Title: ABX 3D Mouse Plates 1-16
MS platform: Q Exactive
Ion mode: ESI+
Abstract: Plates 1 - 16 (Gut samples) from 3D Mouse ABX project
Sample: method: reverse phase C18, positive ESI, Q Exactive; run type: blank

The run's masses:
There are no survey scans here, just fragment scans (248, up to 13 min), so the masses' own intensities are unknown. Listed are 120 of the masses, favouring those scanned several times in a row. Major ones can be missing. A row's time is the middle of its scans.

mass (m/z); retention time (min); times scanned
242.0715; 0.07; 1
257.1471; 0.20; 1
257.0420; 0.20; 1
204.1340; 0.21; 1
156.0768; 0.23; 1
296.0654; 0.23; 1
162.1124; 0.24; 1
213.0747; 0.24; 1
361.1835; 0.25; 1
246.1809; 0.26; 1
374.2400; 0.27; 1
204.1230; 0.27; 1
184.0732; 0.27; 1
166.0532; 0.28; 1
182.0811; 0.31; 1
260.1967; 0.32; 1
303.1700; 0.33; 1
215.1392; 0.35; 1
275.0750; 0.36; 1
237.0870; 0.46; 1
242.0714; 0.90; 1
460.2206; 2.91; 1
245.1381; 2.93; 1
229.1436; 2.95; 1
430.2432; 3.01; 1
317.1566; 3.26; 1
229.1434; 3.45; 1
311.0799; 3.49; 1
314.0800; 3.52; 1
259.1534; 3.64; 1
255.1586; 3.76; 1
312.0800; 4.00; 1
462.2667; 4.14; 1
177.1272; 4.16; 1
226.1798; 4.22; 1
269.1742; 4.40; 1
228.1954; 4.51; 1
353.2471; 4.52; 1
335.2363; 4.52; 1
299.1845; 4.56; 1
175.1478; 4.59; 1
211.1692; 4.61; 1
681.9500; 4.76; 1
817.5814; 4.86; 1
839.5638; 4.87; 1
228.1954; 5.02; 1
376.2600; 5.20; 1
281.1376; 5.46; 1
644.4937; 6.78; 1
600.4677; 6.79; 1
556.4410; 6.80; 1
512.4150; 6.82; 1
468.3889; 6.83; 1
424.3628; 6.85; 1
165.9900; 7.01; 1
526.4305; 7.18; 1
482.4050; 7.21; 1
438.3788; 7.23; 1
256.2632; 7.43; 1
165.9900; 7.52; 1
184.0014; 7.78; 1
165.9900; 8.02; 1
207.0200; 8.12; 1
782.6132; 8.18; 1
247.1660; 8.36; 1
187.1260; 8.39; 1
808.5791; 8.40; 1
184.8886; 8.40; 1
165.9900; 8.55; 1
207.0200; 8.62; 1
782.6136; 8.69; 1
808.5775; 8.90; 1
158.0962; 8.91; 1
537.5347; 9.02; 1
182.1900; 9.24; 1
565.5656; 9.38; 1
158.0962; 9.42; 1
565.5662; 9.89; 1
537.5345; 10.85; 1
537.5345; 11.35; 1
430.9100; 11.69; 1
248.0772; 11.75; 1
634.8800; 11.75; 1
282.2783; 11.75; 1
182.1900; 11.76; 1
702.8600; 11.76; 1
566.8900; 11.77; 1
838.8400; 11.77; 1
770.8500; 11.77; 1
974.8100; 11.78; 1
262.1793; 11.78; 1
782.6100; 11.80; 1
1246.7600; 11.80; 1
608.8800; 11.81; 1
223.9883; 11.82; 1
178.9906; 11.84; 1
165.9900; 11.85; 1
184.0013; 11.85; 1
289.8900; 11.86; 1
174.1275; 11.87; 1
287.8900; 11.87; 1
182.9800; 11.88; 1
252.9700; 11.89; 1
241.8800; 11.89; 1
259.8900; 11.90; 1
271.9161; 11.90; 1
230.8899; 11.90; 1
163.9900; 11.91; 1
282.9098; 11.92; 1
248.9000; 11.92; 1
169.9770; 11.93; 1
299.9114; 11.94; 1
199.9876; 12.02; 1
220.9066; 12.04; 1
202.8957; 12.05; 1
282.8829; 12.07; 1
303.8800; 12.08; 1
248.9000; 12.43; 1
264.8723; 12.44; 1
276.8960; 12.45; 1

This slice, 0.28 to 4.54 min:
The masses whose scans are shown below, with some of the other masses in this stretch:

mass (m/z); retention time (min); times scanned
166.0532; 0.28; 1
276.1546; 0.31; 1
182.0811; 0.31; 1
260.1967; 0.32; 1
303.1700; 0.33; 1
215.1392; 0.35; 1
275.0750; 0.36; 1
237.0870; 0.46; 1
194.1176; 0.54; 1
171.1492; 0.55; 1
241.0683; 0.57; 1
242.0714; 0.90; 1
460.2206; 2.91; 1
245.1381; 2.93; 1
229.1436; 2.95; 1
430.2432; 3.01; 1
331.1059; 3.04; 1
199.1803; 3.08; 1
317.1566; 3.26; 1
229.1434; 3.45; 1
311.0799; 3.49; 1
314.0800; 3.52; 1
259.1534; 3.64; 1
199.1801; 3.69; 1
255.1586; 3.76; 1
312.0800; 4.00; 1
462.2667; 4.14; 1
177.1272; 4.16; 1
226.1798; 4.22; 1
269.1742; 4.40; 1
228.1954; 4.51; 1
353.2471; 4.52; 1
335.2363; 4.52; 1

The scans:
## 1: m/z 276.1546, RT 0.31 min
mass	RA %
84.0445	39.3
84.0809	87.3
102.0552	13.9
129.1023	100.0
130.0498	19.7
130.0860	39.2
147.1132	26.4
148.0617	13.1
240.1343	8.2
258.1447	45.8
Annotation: Likely formula C11H21N3O5 ([M+H]+, ion C11H22N3O5+). Confidence 0.97.
Ranked candidates for C11H21N3O5 [M+H]+: H-Glu-Lys-OH, NCCCCC(NC(=O)C(N)CCC(=O)O)C(=O)O 0.44; gamma-Glutamyllysine, NCCCCC(NC(=O)CCC(N)C(=O)O)C(=O)O 0.20; lysylglutamic acid, NCCCCC(N)C(=O)NC(CCC(=O)O)C(=O)O 0.11; other 0.25
Assigned peaks: 258.1447 = C11H20N3O4+ loss of H2O; 240.1343 = C11H18N3O3+ loss of 2 H2O; 147.1132 = C6H15N2O2+; 130.0860 = C6H12NO2+; 130.0498 = C5H8NO3+; 129.1023 = C6H13N2O+; 102.0552 = C4H8NO2+; 84.0809 = C5H10N+; 84.0445 = C4H6NO+

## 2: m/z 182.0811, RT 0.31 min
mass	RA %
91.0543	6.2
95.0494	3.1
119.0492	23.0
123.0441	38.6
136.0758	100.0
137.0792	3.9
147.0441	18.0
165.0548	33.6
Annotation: C9H11NO3, seen as [M+H]+. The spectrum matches Tyrosine, C(c1ccc(O)cc1)C(N)C(=O)O (MSI level 2).
Assigned peaks: 165.0548 = C9H9O3+ loss of NH3; 147.0441 = C9H7O2+ loss of H2O + NH3; 136.0758 = C8H10NO+ loss of CH2O2; 123.0441 = C7H7O2+ loss of C2H5NO; 119.0492 = C8H7O+ loss of CH5NO2; 95.0494 = C6H7O+ loss of C3H5NO2; 91.0543 = C7H7+ loss of C2H5NO3

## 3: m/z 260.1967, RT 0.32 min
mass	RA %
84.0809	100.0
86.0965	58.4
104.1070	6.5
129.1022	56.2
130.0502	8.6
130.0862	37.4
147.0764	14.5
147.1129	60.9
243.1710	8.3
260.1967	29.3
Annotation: Tentatively H-Lys-Leu-OH, CC(C)CC(NC(=O)C(N)CCCCN)C(=O)O or a related isomer (C12H25N3O3, [M+H]+). Confidence 0.56. Likely class: Carboxylic acids and derivatives.
Assigned peaks: 260.1967 = precursor; 243.1710 = C12H23N2O3+ loss of NH3; 147.1129 = C6H15N2O2+; 147.0764 = C5H11N2O3+; 130.0862 = C6H12NO2+; 130.0502 = C5H8NO3+; 129.1022 = C6H13N2O+; 104.1070 = C5H14NO+; 86.0965 = C5H12N+; 84.0809 = C5H10N+

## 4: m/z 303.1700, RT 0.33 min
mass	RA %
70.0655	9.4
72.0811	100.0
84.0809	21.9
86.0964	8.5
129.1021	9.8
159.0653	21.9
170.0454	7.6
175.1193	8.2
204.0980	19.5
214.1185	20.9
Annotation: Tentative composition C17H23N2O3+. The call may need more than this one scan. Confidence 0.64.
Assigned peaks: 129.1021 = C6H13N2O+; 86.0964 = C5H12N+; 84.0809 = C5H10N+; 72.0811 = C4H10N+; 70.0655 = C4H8N+

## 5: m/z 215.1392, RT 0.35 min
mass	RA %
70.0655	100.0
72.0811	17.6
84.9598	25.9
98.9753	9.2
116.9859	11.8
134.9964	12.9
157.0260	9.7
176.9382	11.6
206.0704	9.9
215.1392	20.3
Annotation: Likely formula C10H18N2O3 ([M+H]+, ion C10H19N2O3+). Confidence 0.72.
Assigned peaks: 215.1392 = precursor; 72.0811 = C4H10N+; 70.0655 = C4H8N+

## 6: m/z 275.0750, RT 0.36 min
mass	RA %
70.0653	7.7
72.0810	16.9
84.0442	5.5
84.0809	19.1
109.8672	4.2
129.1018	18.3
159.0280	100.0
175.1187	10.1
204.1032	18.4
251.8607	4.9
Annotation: [M+Na]+ of C10H12N4O4, probably Deoxyinosine, O=c1[nH]cnc2c1ncn2C1CC(O)C(CO)O1. Confidence 0.72.
Ranked candidates for C10H12N4O4 [M+Na]+: Deoxyinosine, O=c1[nH]cnc2c1ncn2C1CC(O)C(CO)O1 0.72; other 0.28
Assigned peaks: 159.0280 = C5H4N4NaO+; 84.0809 = C5H10N+; 84.0442 = C4H6NO+; 72.0810 = C4H10N+; 70.0653 = C4H8N+

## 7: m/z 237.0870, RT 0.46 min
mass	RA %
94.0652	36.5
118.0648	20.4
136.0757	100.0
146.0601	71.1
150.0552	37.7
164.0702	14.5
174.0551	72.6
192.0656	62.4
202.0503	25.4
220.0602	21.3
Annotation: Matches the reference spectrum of Formylkynurenine. Formula C11H12N2O4, ion [M+H]+, structure c1ccc(NC=O)c(C(=O)CC(N)C(=O)O)c1.
Assigned peaks: 220.0602 = C11H10NO4+ loss of NH3; 202.0503 = C11H8NO3+ loss of H2O + NH3; 192.0656 = C10H10NO3+ loss of CH3NO; 174.0551 = C10H8NO2+ loss of CH5NO2; 164.0702 = C9H10NO2+ from *CC(=O)c1ccccc1NC=O; 150.0552 = C8H8NO2+ from *C(=O)c1ccccc1NC=O; 146.0601 = C9H8NO+ loss of C2H5NO3; 136.0757 = C8H10NO+; 118.0648 = C8H8N+; 94.0652 = C6H8N+

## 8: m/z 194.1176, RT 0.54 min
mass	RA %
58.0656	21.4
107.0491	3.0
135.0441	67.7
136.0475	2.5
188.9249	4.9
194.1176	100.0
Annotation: [M]+ of C11H16NO2; best candidate, uncertain: (4-carboxyphenyl)methyl-trimethylazanium, C[N+](C)(C)Cc1ccc(C(=O)O)cc1. Confidence 0.58.
Ranked candidates for C11H16NO2 [M]+: (4-carboxyphenyl)methyl-trimethylazanium, C[N+](C)(C)Cc1ccc(C(=O)O)cc1 0.58; (3-carboxyphenyl)methyl-trimethylazanium, C[N+](C)(C)Cc1cccc(C(=O)O)c1 0.06; other 0.36
Assigned peaks: 194.1176 = precursor; 135.0441 = C8H7O2+ loss of C3H9N; 107.0491 = C7H7O+ loss of C4H9NO; 58.0656 = C3H8N+

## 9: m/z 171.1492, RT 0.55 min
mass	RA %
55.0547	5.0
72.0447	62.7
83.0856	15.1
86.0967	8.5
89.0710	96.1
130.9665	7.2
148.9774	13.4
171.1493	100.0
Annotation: Likely formula C9H18N2O ([M+H]+, ion C9H19N2O+). Confidence 0.89.
Ranked candidates for C9H18N2O [M+H]+: 3-Cyclohexyl-1,1-dimethylurea, CN(C)C(=O)NC1CCCCC1 0.28; other 0.72
Assigned peaks: 171.1493 = precursor; 89.0710 = C3H9N2O+ loss of C6H10; 86.0967 = C5H12N+ loss of C4H7NO; 83.0856 = C6H11+ loss of C3H8N2O; 72.0447 = C3H6NO+ loss of C6H13N; 55.0547 = C4H7+

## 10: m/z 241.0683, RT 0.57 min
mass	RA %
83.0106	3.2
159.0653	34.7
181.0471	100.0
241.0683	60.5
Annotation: [M+Na]+ of C9H14O6; best candidate, uncertain: triacetin, CC(=O)OCC(COC(C)=O)OC(C)=O. Confidence 0.69.
Ranked candidates for C9H14O6 [M+Na]+: triacetin, CC(=O)OCC(COC(C)=O)OC(C)=O 0.69; other 0.31
Assigned peaks: 241.0683 = precursor; 181.0471 = C7H10NaO4+ loss of C2H4O2; 159.0653 = C7H11O4+ loss of C2H3NaO2

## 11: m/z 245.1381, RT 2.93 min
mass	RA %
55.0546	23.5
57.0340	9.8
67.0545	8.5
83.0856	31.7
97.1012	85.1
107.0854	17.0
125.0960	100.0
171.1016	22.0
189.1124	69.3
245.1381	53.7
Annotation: Level 3: related to the [M+H]+ ion of Diethyl 2-methyl-3-oxosuccinate, CCOC(=O)C(=O)C(C)C(=O)OCC, with +C3H6 (+42.0470 Da). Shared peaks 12, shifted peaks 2. Likely C12H20O5, observed as [M+H]+. The formula is firmer than the structure.
Assigned peaks: 245.1381 = precursor; 189.1124 = C9H17O4+ loss of C3H4O; 171.1016 = C9H15O3+ loss of C3H6O2; 125.0960 = C8H13O+; 107.0854 = C8H11+; 97.1012 = C7H13+; 83.0856 = C6H11+; 67.0545 = C5H7+; 57.0340 = C3H5O+; 55.0546 = C4H7+

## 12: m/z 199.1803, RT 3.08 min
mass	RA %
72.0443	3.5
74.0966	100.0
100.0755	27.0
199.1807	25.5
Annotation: Likely formula C11H22N2O ([M+H]+, ion C11H23N2O+). Confidence 0.96.
Ranked candidates for C11H22N2O [M+H]+: 3-cyclohexyl-1,1-diethylurea, CCN(CC)C(=O)NC1CCCCC1 0.20; other 0.80
Assigned peaks: 199.1807 = precursor; 100.0755 = C5H10NO+ loss of C6H13N; 74.0966 = C4H12N+

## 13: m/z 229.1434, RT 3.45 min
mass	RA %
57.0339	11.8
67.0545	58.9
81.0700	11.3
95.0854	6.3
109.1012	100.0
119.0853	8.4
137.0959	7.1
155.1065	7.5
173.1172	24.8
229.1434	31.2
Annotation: Likely formula C12H20O4 ([M+H]+, ion C12H21O4+). Confidence 0.96.
Assigned peaks: 229.1434 = precursor; 173.1172 = C9H17O3+ loss of C3H4O; 155.1065 = C9H15O2+ loss of C3H6O2; 137.0959 = C9H13O+ loss of C3H8O3; 119.0853 = C9H11+; 109.1012 = C8H13+; 95.0854 = C7H11+; 81.0700 = C6H9+; 67.0545 = C5H7+; 57.0339 = C3H5O+

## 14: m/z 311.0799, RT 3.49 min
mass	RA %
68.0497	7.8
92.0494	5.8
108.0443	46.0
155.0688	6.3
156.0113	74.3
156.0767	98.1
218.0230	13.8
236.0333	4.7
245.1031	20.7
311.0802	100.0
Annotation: C12H14N4O4S, seen as [M+H]+. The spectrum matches Sulfadimethoxine, COc1cc(NS(=O)(=O)c2ccc(N)cc2)nc(OC)n1 (MSI level 2). The spectrum does not separate it from Sulfadoxine (COc1ncnc(NS(=O)(=O)c2ccc(N)cc2)c1OC).
Assigned peaks: 311.0802 = precursor; 245.1031 = C12H13N4O2+ loss of H2O2S; 218.0230 = C6H8N3O4S+ loss of C6H7N; 156.0767 = C6H10N3O2+; 156.0113 = C6H6NO2S+; 108.0443 = C6H6NO+; 92.0494 = C6H6N+

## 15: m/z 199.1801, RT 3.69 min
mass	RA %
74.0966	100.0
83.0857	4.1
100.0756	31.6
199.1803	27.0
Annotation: Likely formula C11H22N2O ([M+H]+, ion C11H23N2O+). Confidence 0.96.
Ranked candidates for C11H22N2O [M+H]+: 3-cyclohexyl-1,1-diethylurea, CCN(CC)C(=O)NC1CCCCC1 0.20; other 0.80
Assigned peaks: 199.1803 = precursor; 100.0756 = C5H10NO+ loss of C6H13N; 83.0857 = C6H11+; 74.0966 = C4H12N+

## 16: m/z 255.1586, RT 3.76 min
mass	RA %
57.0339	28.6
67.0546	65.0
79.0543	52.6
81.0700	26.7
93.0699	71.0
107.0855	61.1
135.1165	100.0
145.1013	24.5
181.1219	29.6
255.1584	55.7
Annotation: The ion is C14H23O4+. Confidence 0.99.
Assigned peaks: 255.1584 = precursor; 181.1219 = C11H17O2+ loss of C3H6O2; 145.1013 = C11H13+; 135.1165 = C10H15+; 107.0855 = C8H11+; 93.0699 = C7H9+; 81.0700 = C6H9+; 79.0543 = C6H7+; 67.0546 = C5H7+; 57.0339 = C3H5O+

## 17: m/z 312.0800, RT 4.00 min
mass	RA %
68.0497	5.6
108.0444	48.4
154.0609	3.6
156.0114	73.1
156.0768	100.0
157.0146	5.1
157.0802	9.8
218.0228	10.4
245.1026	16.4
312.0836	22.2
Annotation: C16H14N3O2S+ fits the precursor's mass; [M+H]+ of C16H13N3O2S. Structure not assigned.
Assigned peaks: 312.0836 = precursor; 156.0114 = C6H6NO2S+; 108.0444 = C6H6NO+; 68.0497 = C4H6N+

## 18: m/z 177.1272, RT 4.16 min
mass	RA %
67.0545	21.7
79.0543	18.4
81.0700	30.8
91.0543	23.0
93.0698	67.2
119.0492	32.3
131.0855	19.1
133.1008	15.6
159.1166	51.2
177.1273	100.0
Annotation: The ion is C12H17O+. Confidence 1.00.
Assigned peaks: 177.1273 = precursor; 159.1166 = C12H15+ loss of H2O; 133.1008 = C10H13+ loss of C2H4O; 131.0855 = C10H11+ loss of C2H6O; 119.0492 = C8H7O+ loss of C4H10; 93.0698 = C7H9+ loss of C5H8O; 91.0543 = C7H7+ loss of C5H10O; 81.0700 = C6H9+ loss of C6H8O; 79.0543 = C6H7+ loss of C6H10O; 67.0545 = C5H7+

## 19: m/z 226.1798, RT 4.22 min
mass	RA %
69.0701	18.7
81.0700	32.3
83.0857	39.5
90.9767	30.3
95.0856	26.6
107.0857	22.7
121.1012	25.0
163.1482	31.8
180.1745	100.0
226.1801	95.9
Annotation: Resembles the [M+H-H2O]+ spectrum of FA 13:1;O2 (m/z 227.1642); the precursor differs by +HN -O. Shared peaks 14, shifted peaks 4. That gives C13H24NO2+. The formula is firmer than the structure.
Assigned peaks: 226.1801 = precursor; 180.1745 = C12H22N+ loss of CH2O2; 163.1482 = C12H19+ loss of CH5NO2; 121.1012 = C9H13+; 107.0857 = C8H11+; 95.0856 = C7H11+; 83.0857 = C6H11+; 81.0700 = C6H9+; 69.0701 = C5H9+

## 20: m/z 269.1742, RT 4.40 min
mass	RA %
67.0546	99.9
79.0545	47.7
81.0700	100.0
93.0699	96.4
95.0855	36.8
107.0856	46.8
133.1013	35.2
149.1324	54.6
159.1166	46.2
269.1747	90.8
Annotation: The ion is C15H25O4+. Confidence 1.00.
Assigned peaks: 269.1747 = precursor; 159.1166 = C12H15+; 149.1324 = C11H17+; 133.1013 = C10H13+; 107.0856 = C8H11+; 95.0855 = C7H11+; 93.0699 = C7H9+; 81.0700 = C6H9+; 79.0545 = C6H7+; 67.0546 = C5H7+

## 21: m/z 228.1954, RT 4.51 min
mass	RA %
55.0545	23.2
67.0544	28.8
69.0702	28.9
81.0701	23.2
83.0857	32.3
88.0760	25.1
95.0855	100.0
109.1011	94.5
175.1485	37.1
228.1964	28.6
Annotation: Likely formula C13H25NO2 ([M+H]+, ion C13H26NO2+). Confidence 0.82.
Assigned peaks: 228.1964 = precursor; 175.1485 = C13H19+ loss of 2 H2O + NH3; 109.1011 = C8H13+; 95.0855 = C7H11+; 88.0760 = C4H10NO+; 83.0857 = C6H11+; 81.0701 = C6H9+; 69.0702 = C5H9+; 67.0544 = C5H7+; 55.0545 = C4H7+

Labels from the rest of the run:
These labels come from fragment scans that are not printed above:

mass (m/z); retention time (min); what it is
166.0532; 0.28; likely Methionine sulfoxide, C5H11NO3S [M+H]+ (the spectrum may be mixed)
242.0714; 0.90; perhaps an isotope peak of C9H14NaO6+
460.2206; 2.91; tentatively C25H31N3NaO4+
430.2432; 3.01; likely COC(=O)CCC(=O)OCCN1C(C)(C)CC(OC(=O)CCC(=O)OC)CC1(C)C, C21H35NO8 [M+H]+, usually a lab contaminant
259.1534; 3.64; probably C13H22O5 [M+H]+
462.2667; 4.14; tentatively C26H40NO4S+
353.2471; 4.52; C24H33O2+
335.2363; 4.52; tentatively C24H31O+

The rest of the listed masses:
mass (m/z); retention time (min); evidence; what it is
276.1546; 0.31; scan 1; probably C11H21N3O5 [M+H]+
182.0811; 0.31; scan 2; putatively Tyrosine, C9H11NO3 [M+H]+
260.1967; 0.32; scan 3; tentatively H-Lys-Leu-OH or an isomer, C12H25N3O3 [M+H]+
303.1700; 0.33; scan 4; tentatively C17H23N2O3+
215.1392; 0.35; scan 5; probably C10H18N2O3 [M+H]+
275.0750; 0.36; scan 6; likely Deoxyinosine, C10H12N4O4 [M+Na]+
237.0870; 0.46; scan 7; putatively Formylkynurenine, C11H12N2O4 [M+H]+
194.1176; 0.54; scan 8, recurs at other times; tentatively (4-carboxyphenyl)methyl-trimethylazanium, C11H16NO2 [M]+, usually a lab contaminant (perhaps background, or a peak's tail)
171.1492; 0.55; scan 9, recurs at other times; probably C9H18N2O [M+H]+ (perhaps background, or a peak's tail)
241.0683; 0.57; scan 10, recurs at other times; tentatively triacetin, C9H14O6 [M+Na]+ (perhaps background, or a peak's tail)
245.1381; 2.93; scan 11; probably C12H20O5 [M+H]+
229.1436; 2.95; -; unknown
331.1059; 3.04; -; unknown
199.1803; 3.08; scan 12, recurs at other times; probably C11H22N2O [M+H]+ (perhaps background, or a peak's tail)
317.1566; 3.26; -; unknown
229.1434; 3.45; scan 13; probably C12H20O4 [M+H]+
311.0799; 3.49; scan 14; putatively Sulfadimethoxine or an isomer, C12H14N4O4S [M+H]+, often an added standard
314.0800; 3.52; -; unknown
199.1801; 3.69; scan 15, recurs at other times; probably C11H22N2O [M+H]+ (perhaps background, or a peak's tail)
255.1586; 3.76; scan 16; C14H23O4+
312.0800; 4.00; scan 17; probably C16H13N3O2S [M+H]+
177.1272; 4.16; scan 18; C12H17O+
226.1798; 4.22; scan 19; C13H24NO2+
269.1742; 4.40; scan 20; C15H25O4+
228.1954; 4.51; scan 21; probably C13H25NO2 [M+H]+